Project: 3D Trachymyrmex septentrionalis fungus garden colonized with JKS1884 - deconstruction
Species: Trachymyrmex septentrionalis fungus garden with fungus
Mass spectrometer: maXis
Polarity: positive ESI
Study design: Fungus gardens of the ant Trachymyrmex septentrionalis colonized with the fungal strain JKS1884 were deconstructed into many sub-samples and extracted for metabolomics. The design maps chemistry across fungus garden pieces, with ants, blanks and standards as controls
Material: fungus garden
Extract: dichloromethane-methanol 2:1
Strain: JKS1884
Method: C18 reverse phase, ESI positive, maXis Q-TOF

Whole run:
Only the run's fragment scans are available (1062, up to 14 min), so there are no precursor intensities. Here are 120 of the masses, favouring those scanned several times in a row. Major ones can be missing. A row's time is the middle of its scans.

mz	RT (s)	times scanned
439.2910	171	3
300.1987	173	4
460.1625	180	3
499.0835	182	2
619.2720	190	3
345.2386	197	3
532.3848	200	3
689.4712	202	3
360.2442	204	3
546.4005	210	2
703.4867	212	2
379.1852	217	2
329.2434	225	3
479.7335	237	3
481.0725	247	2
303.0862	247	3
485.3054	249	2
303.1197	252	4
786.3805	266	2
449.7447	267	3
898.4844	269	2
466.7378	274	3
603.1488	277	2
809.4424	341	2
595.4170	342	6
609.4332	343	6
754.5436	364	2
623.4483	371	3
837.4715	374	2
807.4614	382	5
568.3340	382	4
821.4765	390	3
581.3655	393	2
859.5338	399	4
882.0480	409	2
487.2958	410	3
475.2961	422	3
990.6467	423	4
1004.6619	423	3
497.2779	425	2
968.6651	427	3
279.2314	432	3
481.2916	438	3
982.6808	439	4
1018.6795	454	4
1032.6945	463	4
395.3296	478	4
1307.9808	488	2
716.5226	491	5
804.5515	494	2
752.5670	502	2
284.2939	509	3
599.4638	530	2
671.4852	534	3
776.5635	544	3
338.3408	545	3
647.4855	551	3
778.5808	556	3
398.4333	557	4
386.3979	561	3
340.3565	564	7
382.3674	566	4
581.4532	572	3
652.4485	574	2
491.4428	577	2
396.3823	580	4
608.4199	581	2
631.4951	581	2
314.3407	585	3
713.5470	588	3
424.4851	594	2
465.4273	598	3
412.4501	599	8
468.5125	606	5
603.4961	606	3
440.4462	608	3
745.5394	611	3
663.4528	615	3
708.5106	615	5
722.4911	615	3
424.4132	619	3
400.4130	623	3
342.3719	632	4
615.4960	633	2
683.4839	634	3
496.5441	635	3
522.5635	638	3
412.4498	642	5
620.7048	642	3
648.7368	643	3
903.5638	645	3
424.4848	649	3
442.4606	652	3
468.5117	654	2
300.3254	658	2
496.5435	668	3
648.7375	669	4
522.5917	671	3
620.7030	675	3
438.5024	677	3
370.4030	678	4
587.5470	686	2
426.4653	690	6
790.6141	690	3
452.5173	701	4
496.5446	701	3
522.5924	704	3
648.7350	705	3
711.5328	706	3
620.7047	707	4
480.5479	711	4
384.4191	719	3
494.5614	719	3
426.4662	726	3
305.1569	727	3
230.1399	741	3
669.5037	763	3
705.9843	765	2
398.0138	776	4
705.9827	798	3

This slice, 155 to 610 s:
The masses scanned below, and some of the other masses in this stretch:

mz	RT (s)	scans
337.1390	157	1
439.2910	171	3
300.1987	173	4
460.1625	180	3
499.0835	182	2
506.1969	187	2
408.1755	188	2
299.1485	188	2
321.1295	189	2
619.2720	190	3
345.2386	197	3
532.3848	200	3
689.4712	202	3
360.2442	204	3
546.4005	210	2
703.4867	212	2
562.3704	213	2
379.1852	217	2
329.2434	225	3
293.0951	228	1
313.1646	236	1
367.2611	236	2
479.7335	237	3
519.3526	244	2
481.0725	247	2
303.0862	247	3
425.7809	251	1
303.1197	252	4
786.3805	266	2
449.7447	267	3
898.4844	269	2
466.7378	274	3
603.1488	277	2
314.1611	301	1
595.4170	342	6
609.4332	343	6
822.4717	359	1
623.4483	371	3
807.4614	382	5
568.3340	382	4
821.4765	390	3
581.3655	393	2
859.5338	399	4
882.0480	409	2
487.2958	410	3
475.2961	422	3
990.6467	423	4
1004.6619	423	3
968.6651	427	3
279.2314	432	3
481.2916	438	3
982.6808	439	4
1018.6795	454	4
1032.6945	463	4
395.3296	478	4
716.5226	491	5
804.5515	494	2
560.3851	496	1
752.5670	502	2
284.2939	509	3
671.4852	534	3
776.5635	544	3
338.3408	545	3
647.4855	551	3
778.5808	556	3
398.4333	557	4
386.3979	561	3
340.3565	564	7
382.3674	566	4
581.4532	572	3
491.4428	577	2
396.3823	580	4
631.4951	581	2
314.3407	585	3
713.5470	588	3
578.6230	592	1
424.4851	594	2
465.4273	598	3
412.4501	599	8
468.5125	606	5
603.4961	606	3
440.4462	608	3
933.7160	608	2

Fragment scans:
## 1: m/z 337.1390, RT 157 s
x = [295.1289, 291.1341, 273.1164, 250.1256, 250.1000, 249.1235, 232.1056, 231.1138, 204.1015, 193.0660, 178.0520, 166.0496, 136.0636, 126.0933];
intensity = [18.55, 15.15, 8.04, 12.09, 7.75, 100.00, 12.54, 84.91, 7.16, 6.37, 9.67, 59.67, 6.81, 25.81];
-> C16H21N2O6+; most likely C16H20N2O6 as [M+H]+. No structure assigned. Confidence 0.83. Likely class: Carboxylic acids and derivatives.
Peaks: 166.0496 C8H8NO3+ (C8H13NO3 lost); 193.0660 C14H9O+; 204.1015 C12H14NO2+ (C4H7NO4 lost); 231.1138 C13H15N2O2+ (C3H6O4 lost); 249.1235 C13H17N2O3+ (C3H4O3 lost); 291.1341 C15H19N2O4+ (CH2O2 lost); 295.1289 C14H19N2O5+ (C2H2O lost)

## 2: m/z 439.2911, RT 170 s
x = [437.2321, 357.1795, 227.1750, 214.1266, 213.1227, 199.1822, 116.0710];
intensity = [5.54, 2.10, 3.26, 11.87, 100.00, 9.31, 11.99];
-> Tentatively CCC(C)C(N)C(=O)NC(CC(C)C)C(=O)N1CCCC1C(=O)N1CCCC1C(=O)O or a related isomer (C22H38N4O5, [M+H]+). Confidence 0.51.
Chance of each structure for C22H38N4O5 [M+H]+: CCC(C)C(N)C(=O)NC(CC(C)C)C(=O)N1CCCC1C(=O)N1CCCC1C(=O)O, p=15%; CCC(C)C(NC(=O)C(N)CC(C)C)C(=O)N1CCCC1C(=O)N1CCCC1C(=O)O (in silico), p=6%; CC(C)CC(N)C(=O)NC(CC(C)C)C(=O)N1CCCC1C(=O)N1CCCC1C(=O)O (in silico), p=5%; CCC(C)C(N)C(=O)NC(C(=O)N1CCCC1C(=O)N1CCCC1C(=O)O)C(C)CC (in silico), p=4%; none of these, p=70%
Peaks: 116.0710 C5H10NO2+; 213.1227 C10H17N2O3+

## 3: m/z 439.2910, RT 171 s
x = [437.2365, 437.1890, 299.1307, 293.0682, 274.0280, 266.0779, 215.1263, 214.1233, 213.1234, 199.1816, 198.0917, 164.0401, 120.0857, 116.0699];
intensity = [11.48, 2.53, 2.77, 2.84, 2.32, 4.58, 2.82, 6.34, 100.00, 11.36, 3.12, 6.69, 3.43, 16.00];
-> Tentatively CCC(C)C(N)C(=O)NC(CC(C)C)C(=O)N1CCCC1C(=O)N1CCCC1C(=O)O or a related isomer (C22H38N4O5, [M+H]+). Confidence 0.50. Likely class: Polypeptides.
Chance of each structure for C22H38N4O5 [M+H]+: CCC(C)C(N)C(=O)NC(CC(C)C)C(=O)N1CCCC1C(=O)N1CCCC1C(=O)O, p=15%; CCC(C)C(NC(=O)C(N)CC(C)C)C(=O)N1CCCC1C(=O)N1CCCC1C(=O)O (in silico), p=6%; CC(C)CC(N)C(=O)NC(CC(C)C)C(=O)N1CCCC1C(=O)N1CCCC1C(=O)O (in silico), p=5%; CCC(C)C(N)C(=O)NC(C(=O)N1CCCC1C(=O)N1CCCC1C(=O)O)C(C)CC (in silico), p=4%; none of these, p=70%
Peaks: 116.0699 C5H10NO2+; 199.1816 C11H23N2O+; 213.1234 C10H17N2O3+; 214.1233 C14H16NO+

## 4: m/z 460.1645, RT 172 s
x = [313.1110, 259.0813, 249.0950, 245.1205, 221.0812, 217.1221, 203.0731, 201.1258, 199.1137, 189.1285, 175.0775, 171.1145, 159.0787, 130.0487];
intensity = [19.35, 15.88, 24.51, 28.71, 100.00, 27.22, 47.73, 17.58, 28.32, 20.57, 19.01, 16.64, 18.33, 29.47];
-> Ion formula probably C20H30NO9S+. Confidence 0.51.
Peaks: 189.1285 C13H17O+; 217.1221 C14H17O2+; 221.0812 C12H13O4+; 245.1205 C12H21O3S+; 249.0950 C14H17O2S+; 259.0813 C11H15O7+; 313.1110 C15H21O5S+ (C5H9NO4 lost)

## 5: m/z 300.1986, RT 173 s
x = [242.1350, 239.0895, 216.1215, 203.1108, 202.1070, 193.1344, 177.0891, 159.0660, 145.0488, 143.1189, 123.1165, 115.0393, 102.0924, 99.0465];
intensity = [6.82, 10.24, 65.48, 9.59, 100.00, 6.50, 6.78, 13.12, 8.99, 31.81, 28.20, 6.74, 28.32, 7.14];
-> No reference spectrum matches. Formula: undetermined. Low-mass fragments fit 123.1165 C9H15+, 102.0924 C5H12NO+.

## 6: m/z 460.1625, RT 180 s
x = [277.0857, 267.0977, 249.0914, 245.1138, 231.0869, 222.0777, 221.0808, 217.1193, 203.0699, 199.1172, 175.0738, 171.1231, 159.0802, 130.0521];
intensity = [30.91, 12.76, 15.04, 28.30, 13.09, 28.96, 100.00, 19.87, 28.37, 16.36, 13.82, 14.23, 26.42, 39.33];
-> Ion formula probably C20H30NO9S+. Confidence 0.51.
Peaks: 159.0802 C11H11O+; 203.0699 C12H11O3+; 221.0808 C12H13O4+; 222.0777 C11H12NO4+; 231.0869 C10H15O6+; 249.0914 C17H13O2+; 277.0857 C18H13O3+

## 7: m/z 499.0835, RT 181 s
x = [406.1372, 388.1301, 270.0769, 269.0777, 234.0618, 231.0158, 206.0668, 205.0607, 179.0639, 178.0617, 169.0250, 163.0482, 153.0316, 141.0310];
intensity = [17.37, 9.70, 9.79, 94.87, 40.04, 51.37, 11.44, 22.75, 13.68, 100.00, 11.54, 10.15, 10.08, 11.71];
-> Likely calcium adduct ion: CaC16H24N2O12Na+. Confidence 0.50.

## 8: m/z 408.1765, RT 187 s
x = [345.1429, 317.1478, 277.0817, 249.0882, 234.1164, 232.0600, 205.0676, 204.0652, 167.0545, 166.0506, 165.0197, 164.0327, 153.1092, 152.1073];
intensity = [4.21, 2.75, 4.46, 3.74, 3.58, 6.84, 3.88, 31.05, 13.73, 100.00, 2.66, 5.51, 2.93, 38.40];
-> Ion formula probably C19H26N3O7+. Confidence 0.60.
Peaks: 152.1073 C9H14NO+; 166.0506 C8H8NO3+; 204.0652 C11H10NO3+; 232.0600 C12H10NO4+ (C7H16N2O3 lost); 277.0817 C13H13N2O5+ (C6H13NO2 lost)

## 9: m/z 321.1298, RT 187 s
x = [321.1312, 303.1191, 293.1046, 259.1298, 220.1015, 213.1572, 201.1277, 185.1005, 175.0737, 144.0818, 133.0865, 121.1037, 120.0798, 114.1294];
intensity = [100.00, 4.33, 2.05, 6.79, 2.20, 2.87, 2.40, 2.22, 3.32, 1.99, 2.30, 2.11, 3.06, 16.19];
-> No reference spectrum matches. Formula: undetermined. Neutral losses: H2O to 303.1191, C6H10O4 to 175.0737. Low-mass fragments fit 133.0865 C6H13O3+.

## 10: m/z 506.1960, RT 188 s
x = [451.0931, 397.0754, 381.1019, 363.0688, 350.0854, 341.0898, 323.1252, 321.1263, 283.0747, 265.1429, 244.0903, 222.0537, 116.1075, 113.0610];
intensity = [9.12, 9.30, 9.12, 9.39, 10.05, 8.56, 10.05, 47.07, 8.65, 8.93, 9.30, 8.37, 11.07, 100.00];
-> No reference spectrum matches. Formula: undetermined. Low-mass fragments fit 116.1075 C6H14NO+.

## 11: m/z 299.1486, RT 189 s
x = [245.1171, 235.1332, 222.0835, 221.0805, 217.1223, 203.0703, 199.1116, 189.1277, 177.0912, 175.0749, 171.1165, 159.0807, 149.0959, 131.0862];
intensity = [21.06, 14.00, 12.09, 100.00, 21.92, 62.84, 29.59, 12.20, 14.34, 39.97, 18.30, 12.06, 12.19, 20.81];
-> [M+H]+, C15H22O6, CC(C)C1CCC2(O)COC(=O)C2C1C=C(CO)C(=O)O, Hydroheptilidic-acid [level 2].
Peaks: 131.0862 C10H11+ (C5H12O6 lost); 149.0959 C10H13O+ (C5H10O5 lost); 159.0807 C11H11O+; 171.1165 C13H15+; 177.0912 C11H13O2+ (C4H10O4 lost); 189.1277 C13H17O+ (C2H6O5 lost); 199.1116 C14H15O+; 203.0703 C12H11O3+; 217.1223 C14H17O2+; 221.0805 C12H13O4+; 235.1332 C14H19O3+ (CH2O2 + H2O lost); 245.1171 C15H17O3+ (3 H2O lost)

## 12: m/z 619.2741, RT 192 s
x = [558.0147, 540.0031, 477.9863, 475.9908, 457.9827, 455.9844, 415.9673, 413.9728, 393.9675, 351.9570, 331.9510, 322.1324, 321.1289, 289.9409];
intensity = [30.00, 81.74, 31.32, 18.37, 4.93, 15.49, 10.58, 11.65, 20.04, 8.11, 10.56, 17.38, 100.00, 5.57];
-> Appears at about the same time as scan 11, and the two masses fit one molecule, C15H22O6, as [M+H]+ there and [2M+Na]+ here. That would make the ion C30H44NaO12+.

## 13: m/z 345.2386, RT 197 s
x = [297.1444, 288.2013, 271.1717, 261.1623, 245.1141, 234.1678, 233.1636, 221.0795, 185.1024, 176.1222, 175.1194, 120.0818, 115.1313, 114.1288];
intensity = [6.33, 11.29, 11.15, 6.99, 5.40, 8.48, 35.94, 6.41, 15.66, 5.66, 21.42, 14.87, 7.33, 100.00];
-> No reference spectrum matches. Formula: undetermined. Low-mass fragments fit 120.0818 C8H10N+, 114.1288 C7H16N+.

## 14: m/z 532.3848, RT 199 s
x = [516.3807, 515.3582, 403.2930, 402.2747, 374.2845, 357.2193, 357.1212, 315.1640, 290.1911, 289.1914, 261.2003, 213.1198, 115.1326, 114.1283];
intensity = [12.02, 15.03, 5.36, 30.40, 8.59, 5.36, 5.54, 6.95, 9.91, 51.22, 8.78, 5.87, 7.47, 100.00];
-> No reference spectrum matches. Formula: undetermined. Neutral losses: NH3 to 515.3582. Low-mass fragments fit 114.1283 C7H16N+.

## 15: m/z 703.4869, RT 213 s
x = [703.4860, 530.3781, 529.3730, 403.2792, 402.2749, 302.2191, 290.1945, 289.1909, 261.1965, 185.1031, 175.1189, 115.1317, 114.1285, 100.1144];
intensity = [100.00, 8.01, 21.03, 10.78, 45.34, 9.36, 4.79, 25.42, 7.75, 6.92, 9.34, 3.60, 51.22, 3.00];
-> Ion formula probably C36H63N8O6+. Confidence 0.67.
Chance of each structure for C36H62N8O6 [M+H]+: CCC(C)C(C(=O)NC(CCCN=C(N)N)C(=O)O)N(C)C(=O)C(CC(C)C)NC(=O)C(Cc1ccccc1)NC(=O)C(CC(C)C)N(C)C, p=17%; none of these, p=83%
Peaks: 114.1285 C7H16N+; 175.1189 C6H15N4O2+; 185.1031 C7H13N4O2+; 261.1965 C16H25N2O+; 289.1909 C17H25N2O2+; 302.2191 C13H28N5O3+; 402.2749 C23H36N3O3+; 703.4860 C36H63N8O6+ precursor

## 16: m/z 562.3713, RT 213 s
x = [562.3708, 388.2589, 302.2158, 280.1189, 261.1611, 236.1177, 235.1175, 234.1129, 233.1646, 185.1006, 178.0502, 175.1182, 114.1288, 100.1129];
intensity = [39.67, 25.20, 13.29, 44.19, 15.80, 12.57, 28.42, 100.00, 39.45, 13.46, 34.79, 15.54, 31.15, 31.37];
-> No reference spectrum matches. Formula: undetermined. Low-mass fragments fit 114.1288 C7H16N+, 100.1129 C6H14N+.

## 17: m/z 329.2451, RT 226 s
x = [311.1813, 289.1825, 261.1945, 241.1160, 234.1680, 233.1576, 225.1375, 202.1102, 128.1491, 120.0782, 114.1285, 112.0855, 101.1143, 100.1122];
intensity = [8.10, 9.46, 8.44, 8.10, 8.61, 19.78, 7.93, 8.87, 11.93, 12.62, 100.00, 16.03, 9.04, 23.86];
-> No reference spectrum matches. Formula: undetermined. Low-mass fragments fit 114.1285 C7H16N+, 100.1122 C6H14N+.

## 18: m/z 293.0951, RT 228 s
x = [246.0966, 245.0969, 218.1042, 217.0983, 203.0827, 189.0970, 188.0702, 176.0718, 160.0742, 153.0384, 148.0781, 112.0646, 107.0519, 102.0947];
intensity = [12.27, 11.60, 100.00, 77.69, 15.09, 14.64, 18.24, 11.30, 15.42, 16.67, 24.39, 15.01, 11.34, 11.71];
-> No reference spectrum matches. Formula candidates: C14H17N2O3S+, score 0.36.

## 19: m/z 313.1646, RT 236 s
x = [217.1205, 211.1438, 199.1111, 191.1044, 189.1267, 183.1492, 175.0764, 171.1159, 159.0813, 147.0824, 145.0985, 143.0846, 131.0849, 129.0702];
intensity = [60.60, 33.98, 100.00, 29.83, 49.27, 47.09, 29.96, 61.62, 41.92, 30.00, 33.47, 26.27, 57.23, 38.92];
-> C16H25O6+; most likely C16H24O6 as [M+H]+. No structure assigned.

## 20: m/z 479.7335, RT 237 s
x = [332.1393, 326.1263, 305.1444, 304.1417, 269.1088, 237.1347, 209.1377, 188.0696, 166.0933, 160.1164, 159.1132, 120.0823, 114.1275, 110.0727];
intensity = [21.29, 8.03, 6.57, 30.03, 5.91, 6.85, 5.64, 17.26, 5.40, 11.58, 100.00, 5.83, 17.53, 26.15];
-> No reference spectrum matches. Formula: undetermined. Low-mass fragments fit 159.1132 C7H15N2O2+, 114.1275 C7H16N+.

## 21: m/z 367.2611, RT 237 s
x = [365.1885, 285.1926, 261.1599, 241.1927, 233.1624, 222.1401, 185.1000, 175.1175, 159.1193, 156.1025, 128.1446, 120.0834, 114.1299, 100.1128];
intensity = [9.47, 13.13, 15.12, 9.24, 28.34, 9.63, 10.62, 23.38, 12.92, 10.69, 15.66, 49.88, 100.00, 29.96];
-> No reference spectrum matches. Formula: undetermined. Low-mass fragments fit 156.1025 C8H14NO2+, 100.1128 C6H14N+.

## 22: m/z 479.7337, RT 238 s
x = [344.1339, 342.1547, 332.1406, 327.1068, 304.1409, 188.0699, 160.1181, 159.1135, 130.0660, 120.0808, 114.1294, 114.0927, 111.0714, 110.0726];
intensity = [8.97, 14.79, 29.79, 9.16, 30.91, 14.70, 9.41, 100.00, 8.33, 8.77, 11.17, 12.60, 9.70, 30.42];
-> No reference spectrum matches. Formula: undetermined. Low-mass fragments fit 130.0660 C9H8N+, 120.0808 C8H10N+.

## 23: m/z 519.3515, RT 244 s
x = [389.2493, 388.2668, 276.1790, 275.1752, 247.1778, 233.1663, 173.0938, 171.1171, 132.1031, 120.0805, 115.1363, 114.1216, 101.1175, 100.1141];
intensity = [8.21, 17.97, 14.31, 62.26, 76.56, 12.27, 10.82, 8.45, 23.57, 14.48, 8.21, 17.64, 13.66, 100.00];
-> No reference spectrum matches. Formula: undetermined. Low-mass fragments fit 171.1171 C13H15+, 120.0805 C8H10N+.

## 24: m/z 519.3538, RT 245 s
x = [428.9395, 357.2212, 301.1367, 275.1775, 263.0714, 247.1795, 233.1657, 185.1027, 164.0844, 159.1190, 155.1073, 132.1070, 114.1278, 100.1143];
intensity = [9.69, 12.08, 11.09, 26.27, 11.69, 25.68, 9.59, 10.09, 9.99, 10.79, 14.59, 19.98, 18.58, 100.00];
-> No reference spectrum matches. Formula: undetermined. Low-mass fragments fit 155.1073 C9H15O2+, 114.1278 C7H16N+.

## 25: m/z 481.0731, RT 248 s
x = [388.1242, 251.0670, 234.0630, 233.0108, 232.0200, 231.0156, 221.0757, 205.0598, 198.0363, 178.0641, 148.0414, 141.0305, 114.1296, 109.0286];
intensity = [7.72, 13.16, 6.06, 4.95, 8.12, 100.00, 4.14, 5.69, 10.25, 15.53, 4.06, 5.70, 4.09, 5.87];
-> C20H21N2O8S2+; most likely C20H20N2O8S2 as [M+H]+. No structure assigned. Confidence 0.79.
Chance of each structure for C20H20N2O8S2 [M+H]+: Gliovirin, COc1ccc(C2SSC34CC56OC5C=CC(O)C6ON3C(=O)C2NC4=O)c(O)c1OC, p=17%; COc1ccc(C2SC3NC(=O)C4(CC56OC5C=CC(O)C6ON4C3=O)S2)c(O)c1OC, p=6%; none of these, p=77%
Peaks: 109.0286 C6H5O2+; 141.0305 C5H5N2O3+; 221.0757 C11H13N2OS+; 231.0156 C9H11O3S2+

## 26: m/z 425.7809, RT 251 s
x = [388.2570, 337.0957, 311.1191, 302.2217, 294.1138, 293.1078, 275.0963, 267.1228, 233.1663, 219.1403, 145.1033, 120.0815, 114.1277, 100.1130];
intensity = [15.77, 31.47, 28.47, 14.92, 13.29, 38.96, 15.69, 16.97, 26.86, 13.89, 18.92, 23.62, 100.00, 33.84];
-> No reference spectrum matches. Formula: undetermined. Low-mass fragments fit 120.0815 C8H10N+, 114.1277 C7H16N+, 100.1130 C6H14N+.

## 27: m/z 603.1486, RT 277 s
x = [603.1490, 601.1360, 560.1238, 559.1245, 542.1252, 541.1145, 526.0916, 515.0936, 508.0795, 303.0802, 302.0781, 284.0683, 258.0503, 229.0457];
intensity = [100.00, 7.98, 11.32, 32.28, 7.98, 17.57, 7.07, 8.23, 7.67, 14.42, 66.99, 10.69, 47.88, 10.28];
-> The ion at 302.0781 would be the monomer if this is a proton-bound dimer. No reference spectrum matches. Formula: undetermined.

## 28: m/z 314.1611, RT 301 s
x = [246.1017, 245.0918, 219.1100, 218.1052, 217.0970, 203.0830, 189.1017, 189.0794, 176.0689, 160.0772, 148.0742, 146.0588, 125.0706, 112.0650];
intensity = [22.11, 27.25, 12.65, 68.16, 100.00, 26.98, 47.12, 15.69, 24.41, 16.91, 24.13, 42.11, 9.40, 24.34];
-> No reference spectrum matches. Formula: undetermined.

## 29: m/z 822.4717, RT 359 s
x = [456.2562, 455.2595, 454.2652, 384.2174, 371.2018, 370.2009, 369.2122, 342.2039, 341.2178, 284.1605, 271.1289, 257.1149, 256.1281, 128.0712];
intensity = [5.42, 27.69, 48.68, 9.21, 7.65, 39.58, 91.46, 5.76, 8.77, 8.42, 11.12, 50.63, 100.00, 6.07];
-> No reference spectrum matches. Formula: undetermined. Low-mass fragments fit 128.0712 C6H10NO2+.

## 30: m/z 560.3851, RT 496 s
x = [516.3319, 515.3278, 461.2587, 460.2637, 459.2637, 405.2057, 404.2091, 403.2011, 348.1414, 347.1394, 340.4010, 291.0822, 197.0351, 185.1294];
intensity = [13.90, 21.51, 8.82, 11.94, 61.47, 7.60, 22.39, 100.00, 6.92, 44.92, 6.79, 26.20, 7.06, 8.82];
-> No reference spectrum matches. Formula: undetermined. Neutral losses: C2H7N to 515.3278.

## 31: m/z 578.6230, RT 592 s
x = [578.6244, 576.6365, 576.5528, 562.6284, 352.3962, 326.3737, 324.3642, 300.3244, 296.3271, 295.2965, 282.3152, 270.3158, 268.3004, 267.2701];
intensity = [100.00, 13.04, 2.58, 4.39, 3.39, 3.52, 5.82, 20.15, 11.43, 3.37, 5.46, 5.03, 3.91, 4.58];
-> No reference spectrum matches. Formula: undetermined.

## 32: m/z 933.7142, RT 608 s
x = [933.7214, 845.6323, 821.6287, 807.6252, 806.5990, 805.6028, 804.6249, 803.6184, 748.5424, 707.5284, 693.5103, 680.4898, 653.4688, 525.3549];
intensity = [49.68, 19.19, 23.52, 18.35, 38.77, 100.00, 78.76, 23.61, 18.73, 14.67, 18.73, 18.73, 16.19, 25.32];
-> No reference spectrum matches. Formula: undetermined.

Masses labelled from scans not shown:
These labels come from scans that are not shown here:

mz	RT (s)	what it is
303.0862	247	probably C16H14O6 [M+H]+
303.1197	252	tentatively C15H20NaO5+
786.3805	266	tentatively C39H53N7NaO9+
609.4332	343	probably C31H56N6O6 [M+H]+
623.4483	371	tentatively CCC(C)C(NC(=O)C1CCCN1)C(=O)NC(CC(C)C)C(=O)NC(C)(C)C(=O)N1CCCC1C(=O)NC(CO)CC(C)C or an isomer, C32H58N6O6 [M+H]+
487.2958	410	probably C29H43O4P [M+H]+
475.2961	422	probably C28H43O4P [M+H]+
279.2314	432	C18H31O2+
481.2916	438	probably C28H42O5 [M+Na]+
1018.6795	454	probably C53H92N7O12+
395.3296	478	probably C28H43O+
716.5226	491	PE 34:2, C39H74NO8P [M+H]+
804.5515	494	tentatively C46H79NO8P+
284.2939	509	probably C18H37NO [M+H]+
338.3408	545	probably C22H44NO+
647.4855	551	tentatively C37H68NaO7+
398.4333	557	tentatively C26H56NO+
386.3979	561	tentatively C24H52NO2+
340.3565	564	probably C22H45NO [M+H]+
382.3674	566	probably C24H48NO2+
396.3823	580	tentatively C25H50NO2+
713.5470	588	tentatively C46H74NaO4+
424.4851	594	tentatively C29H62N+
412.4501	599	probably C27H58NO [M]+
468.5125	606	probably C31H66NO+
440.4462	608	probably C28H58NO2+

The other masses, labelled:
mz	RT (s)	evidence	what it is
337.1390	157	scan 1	probably C16H20N2O6 [M+H]+
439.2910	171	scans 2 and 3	tentatively CCC(C)C(N)C(=O)NC(CC(C)C)C(=O)N1CCCC1C(=O)N1CCCC1C(=O)O or an isomer, C22H38N4O5 [M+H]+
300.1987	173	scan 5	unknown
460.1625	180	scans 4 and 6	tentatively C20H30NO9S+
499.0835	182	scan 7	probably a calcium adduct ion
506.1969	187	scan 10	unknown
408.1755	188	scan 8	tentatively C19H26N3O7+
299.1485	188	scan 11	putatively Hydroheptilidic-acid, C15H22O6 [M+H]+
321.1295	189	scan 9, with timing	probably [M+Na]+ of the molecule that gives 299.1485 (putatively Hydroheptilidic-acid)
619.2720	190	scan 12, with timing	probably [2M+Na]+ of the molecule that gives 299.1485 (putatively Hydroheptilidic-acid)
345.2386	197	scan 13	unknown
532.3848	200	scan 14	unknown
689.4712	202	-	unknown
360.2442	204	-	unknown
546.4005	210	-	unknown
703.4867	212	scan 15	tentatively C36H63N8O6+
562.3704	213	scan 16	unknown
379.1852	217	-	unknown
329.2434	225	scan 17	unknown
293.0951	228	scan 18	unknown
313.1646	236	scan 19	probably C16H24O6 [M+H]+
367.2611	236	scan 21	unknown
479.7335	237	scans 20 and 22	unknown
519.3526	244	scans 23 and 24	unknown
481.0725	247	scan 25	probably C20H20N2O8S2 [M+H]+
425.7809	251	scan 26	unknown
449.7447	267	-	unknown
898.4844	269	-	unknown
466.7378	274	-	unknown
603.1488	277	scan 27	unknown
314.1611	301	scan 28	unknown
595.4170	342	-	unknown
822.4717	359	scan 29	unknown
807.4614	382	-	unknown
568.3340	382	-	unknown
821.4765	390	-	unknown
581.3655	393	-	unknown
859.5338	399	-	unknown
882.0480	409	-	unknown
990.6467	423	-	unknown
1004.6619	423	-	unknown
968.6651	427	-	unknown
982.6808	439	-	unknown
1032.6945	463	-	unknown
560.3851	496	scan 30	unknown
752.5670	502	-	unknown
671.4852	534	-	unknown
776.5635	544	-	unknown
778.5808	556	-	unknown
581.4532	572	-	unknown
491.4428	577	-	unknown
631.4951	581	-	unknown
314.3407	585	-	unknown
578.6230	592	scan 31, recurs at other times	unknown (perhaps background, or a peak's tail)
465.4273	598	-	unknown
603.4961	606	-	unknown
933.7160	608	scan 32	unknown

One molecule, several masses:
- At 188 s, 3 masses probably come from one molecule, putatively Hydroheptilidic-acid (C15H22O6): 299.1485 [M+H]+, 321.1295 [M+Na]+ and 619.2720 [2M+Na]+.